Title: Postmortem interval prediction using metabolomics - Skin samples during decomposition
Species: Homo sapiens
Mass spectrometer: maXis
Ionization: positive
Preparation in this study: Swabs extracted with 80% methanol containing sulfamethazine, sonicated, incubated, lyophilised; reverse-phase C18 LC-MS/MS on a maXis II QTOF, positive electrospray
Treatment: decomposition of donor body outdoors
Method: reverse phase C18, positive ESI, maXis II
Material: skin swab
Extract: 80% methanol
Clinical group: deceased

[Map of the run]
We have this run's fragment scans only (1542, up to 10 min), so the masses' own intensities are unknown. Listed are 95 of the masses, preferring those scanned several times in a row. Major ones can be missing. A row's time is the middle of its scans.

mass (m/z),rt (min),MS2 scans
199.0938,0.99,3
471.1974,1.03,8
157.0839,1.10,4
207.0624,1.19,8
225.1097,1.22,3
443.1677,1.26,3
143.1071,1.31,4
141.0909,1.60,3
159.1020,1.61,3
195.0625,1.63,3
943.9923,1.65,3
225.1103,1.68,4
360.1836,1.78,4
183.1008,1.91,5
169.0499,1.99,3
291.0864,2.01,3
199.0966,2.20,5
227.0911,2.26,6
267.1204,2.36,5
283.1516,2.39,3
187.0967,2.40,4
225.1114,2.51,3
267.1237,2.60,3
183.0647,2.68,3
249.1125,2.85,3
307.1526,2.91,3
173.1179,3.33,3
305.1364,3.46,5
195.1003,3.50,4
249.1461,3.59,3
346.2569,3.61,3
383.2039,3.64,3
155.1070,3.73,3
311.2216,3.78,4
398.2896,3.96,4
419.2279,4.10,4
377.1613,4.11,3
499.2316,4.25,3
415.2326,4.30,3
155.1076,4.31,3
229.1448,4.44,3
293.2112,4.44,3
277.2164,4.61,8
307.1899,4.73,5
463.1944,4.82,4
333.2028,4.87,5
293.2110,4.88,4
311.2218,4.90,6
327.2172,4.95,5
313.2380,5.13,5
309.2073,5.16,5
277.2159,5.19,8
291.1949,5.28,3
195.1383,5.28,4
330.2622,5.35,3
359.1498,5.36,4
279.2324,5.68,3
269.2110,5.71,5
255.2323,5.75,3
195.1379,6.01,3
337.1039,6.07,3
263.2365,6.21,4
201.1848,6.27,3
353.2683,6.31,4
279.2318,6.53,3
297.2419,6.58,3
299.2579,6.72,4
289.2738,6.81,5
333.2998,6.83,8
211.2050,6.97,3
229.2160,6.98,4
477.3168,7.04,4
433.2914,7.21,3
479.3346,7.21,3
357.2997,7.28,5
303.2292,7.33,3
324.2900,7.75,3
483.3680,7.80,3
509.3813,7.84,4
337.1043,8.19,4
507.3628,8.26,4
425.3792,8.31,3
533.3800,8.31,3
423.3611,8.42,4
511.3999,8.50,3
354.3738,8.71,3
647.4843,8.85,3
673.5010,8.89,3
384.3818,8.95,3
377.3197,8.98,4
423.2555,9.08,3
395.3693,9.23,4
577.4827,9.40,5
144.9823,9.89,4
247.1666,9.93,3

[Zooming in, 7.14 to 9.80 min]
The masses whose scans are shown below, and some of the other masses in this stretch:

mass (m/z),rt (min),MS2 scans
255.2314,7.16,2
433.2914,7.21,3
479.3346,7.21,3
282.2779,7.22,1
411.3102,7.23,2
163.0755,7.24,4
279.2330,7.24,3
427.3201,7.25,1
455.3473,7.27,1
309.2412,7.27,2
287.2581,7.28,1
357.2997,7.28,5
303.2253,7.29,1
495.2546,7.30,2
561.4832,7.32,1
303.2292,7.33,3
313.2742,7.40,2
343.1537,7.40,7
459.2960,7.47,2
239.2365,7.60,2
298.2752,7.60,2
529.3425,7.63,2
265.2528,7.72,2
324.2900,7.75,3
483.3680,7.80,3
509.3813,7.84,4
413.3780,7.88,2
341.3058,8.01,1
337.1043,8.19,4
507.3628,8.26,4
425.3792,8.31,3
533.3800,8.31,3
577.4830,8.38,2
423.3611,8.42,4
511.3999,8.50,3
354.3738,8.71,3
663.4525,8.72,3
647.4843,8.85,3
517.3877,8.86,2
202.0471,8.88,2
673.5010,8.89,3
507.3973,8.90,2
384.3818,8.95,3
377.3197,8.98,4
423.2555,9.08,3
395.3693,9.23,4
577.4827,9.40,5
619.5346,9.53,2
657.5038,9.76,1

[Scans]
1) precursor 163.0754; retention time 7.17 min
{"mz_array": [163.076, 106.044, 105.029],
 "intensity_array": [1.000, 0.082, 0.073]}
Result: Ion formula C10H11O2+; adduct and structure open. A better scan would help confirm this.

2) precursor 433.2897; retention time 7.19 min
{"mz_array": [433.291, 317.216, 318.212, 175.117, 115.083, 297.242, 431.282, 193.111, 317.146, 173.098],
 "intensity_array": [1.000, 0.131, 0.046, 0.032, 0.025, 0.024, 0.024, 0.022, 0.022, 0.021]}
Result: Tentative composition C24H42NaO5+. Another ion of the same compound would help confirm this.

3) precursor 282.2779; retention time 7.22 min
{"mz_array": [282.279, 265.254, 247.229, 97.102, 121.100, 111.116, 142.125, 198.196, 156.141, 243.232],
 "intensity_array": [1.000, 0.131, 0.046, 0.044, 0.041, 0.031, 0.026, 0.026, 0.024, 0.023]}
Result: Ion formula C18H36NO+; adduct and structure open.

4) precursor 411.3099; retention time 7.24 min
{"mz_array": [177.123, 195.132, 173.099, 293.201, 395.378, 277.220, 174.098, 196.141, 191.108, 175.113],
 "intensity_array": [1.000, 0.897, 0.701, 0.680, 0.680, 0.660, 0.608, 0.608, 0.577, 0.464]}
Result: Tentative composition C24H43O5+. A better scan would help confirm this. Much of the strong signal is not assigned to this ion.

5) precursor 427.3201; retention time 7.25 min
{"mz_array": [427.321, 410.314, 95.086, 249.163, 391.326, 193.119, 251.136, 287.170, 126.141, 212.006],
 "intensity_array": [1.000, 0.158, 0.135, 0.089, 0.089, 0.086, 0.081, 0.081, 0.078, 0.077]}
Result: Tentative composition C28H43O3+. A better scan would help confirm this.

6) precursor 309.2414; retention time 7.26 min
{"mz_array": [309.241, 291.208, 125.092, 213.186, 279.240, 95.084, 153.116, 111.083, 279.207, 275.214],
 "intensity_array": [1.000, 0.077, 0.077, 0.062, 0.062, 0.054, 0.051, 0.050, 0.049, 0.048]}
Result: Tentative composition C19H33O3+. A better scan would help confirm this.

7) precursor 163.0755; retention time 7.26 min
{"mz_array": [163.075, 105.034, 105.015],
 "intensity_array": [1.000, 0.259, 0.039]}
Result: Ion formula C10H11O2+; adduct and structure open. A better scan would help confirm this. (p = 0.96).
Annotated peaks:
- 105.034: C7H5O+
- 163.075: C10H11O2+ (precursor)
Candidates for C10H10O2 [M+H]+, with the chance of each:
- Allyl benzoate, C=CCOC(=O)c1ccccc1 0.14
- Benzoylacetone, CC(=O)CC(=O)c1ccccc1 0.11
- 1-hexa-1,3,5-triynoxybutan-2-ol, C#CC#CC#COCC(O)CC 0.09
- 1-(7-methoxycyclohepta-1,3,4,6-tetraen-1-yl)ethanone, COC1=CC=C=CC=C1C(C)=O 0.06
- 3-methyl-2,4-benzodioxepine, CC1OC=c2ccccc2=CO1 0.05
- something else 0.55

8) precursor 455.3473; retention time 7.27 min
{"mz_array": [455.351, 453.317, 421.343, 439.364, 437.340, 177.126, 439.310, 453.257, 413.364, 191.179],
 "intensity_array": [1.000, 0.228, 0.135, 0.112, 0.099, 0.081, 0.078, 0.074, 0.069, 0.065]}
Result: Tentative composition C30H47O3+. A better scan would help confirm this.

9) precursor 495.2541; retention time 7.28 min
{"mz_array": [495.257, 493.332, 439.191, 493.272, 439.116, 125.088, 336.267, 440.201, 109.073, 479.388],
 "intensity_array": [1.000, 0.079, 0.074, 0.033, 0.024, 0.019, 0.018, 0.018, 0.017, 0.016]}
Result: Precursor loses C4H8 to 439.191. No formula scored well. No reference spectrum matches.

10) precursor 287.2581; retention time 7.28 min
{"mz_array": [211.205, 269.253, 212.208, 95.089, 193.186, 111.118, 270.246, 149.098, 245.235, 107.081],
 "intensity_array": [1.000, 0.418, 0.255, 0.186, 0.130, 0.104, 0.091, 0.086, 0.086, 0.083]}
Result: C17H35O3+; most likely C17H34O3 as [M+H]+. No structure assigned. (p = 0.81).
Annotated peaks:
- 111.118: C8H15+
- 211.205: C14H27O+
Candidates for C17H34O3 [M+H]+, with the chance of each:
- 2-hydroxypropyl tetradecanoate, CCCCCCCCCCCCCC(=O)OCC(C)O 0.37
- something else 0.63

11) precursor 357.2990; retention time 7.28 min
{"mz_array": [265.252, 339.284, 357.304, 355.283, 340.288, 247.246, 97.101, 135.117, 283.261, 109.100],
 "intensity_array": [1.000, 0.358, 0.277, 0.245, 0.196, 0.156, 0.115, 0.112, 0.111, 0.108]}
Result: C21H41O4+; most likely C21H40O4 as [M+H]+. No structure assigned. (p = 0.86).
Annotated peaks:
- 97.101: C7H13+
- 109.100: C8H13+
- 135.117: C10H15+
- 265.252: C18H33O+
- 283.261: C18H35O2+
- 357.304: C21H41O4+ (precursor)

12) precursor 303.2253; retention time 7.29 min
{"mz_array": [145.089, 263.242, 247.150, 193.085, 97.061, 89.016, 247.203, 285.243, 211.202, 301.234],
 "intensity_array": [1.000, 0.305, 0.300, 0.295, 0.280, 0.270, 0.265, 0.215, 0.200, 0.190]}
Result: Tentative composition C18H32NaO2+. Another ion of the same compound would help confirm this.

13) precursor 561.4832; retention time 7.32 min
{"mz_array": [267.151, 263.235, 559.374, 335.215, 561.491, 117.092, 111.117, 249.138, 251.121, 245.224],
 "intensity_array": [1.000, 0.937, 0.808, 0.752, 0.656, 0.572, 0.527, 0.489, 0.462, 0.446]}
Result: Ion formula C36H65O4+; adduct and structure open. A better scan would help confirm this.

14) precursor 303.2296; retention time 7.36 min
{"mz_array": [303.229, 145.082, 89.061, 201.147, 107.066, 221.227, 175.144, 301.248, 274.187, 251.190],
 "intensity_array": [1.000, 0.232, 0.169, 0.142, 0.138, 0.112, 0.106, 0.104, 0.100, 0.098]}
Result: Ion formula C18H32NaO2+; adduct and structure open. Another ion of the same compound would help confirm this.

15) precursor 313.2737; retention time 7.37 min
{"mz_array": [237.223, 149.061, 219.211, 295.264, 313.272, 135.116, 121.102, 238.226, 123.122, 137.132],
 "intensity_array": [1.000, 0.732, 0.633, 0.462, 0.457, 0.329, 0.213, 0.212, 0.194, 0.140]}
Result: Ion formula C19H37O3+; adduct and structure open. (p = 1.00).
Annotated peaks:
- 121.102: C9H13+
- 135.116: C10H15+
- 137.132: C10H17+
- 219.211: C16H27+
- 237.223: C16H29O+
- 295.264: C19H35O2+

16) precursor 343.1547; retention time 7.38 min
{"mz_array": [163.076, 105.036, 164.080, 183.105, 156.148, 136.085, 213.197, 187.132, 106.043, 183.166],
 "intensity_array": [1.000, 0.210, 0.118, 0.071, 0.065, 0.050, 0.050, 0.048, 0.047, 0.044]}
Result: Tentatively Di(propylene glycol) dibenzoate, CC(COCC(C)OC(=O)c1ccccc1)OC(=O)c1ccccc1 (C20H22O5, [M+H]+). A better scan would help confirm this. (p = 0.59).
Annotated peaks:
- 163.076: C10H11O2+
Candidates for C20H22O5 [M+H]+, with the chance of each:
- Di(propylene glycol) dibenzoate, CC(COCC(C)OC(=O)c1ccccc1)OC(=O)c1ccccc1 0.59
- 2-(2-benzoyloxypropoxy)propyl benzoate, CC(COC(=O)c1ccccc1)OCC(C)OC(=O)c1ccccc1 0.07
- 3-(3-benzoyloxypropoxy)propyl benzoate, O=C(OCCCOCCCOC(=O)c1ccccc1)c1ccccc1 0.04
- something else 0.30

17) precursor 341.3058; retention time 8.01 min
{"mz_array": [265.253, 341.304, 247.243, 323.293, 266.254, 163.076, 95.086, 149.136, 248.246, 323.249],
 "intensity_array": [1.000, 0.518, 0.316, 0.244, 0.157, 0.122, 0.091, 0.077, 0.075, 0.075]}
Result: Ion formula C21H41O3+; adduct and structure open. (p = 1.00). Class: Fatty Acyls.
Annotated peaks:
- 95.086: C7H11+
- 247.243: C18H31+
- 265.253: C18H33O+
- 323.293: C21H39O2+
- 341.304: C21H41O3+ (precursor)

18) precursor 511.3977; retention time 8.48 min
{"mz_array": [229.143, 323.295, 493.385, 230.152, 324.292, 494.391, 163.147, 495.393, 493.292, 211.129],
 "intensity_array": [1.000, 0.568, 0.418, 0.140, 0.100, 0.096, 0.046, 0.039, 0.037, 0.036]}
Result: C30H55O6+; most likely C30H54O6 as [M+H]+. No structure assigned. (p = 0.96). Class: Fatty Acyls.
Annotated peaks:
- 163.147: C12H19+
- 229.143: C12H21O4+
- 323.295: C21H39O2+
- 493.385: C30H53O5+
Candidates for C30H54O6 [M+H]+, with the chance of each:
- CCCCCCCCC=CCCCCCCCC(=O)OCC(C)OC(=O)CCCCCCCC(=O)O (in silico) 0.05
- CCCCCCCCC=CCCCCCCCC(=O)OCCCOC(=O)CCCCCCCC(=O)O (in silico) 0.05
- CCCCCCCCC=CCCCCCCCC(=O)OC(C)COC(=O)CCCCCCCC(=O)O (in silico) 0.04
- something else 0.86

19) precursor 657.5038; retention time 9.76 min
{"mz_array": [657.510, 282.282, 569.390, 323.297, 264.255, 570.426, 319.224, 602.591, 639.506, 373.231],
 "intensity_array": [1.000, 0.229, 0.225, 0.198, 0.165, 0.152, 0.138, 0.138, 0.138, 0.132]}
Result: Tentative composition C39H70NaO6+. Another ion of the same compound would help confirm this.

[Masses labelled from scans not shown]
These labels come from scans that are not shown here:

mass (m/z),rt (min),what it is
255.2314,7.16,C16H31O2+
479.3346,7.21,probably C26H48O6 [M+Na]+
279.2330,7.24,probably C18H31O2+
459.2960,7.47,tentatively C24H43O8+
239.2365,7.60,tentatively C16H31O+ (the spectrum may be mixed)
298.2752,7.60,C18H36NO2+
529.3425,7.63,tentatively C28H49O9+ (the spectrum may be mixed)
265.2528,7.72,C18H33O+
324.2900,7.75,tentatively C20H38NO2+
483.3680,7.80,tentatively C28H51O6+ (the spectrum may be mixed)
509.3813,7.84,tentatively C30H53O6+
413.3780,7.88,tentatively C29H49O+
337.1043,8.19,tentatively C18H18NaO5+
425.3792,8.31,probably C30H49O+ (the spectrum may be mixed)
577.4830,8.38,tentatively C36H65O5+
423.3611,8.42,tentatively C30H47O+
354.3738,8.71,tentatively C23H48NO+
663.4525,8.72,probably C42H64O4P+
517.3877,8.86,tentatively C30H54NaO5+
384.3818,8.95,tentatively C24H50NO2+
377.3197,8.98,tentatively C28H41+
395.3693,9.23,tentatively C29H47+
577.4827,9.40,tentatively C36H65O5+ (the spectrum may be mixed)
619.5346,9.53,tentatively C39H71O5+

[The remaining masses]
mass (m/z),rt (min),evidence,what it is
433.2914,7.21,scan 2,tentatively C24H42NaO5+
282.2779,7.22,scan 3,probably C18H36NO+
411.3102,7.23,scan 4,tentatively C24H43O5+ (the spectrum may be mixed)
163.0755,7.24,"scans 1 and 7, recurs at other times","probably C10H11O2+ (perhaps background, or a peak's tail)"
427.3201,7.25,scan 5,tentatively C28H43O3+
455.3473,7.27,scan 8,tentatively C30H47O3+
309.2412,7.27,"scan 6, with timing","tentatively C19H33O3+, though it may just be [M+Na]+ of the molecule that gives 287.2581 (C17H34O3)"
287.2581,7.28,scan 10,probably C17H34O3 [M+H]+
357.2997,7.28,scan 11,probably C21H40O4 [M+H]+
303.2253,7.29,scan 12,tentatively C18H32NaO2+
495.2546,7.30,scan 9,unknown
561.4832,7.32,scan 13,probably C36H65O4+
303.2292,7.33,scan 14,probably C18H32NaO2+
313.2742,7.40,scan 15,C19H37O3+
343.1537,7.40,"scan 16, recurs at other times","tentatively Di(propylene glycol) dibenzoate, C20H22O5 [M+H]+, usually a lab contaminant (perhaps background, or a peak's tail)"
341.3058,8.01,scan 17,C21H41O3+
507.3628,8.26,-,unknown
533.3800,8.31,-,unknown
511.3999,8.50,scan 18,probably C30H54O6 [M+H]+
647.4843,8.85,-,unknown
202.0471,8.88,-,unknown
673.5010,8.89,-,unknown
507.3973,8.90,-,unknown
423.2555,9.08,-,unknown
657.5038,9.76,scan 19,tentatively C39H70NaO6+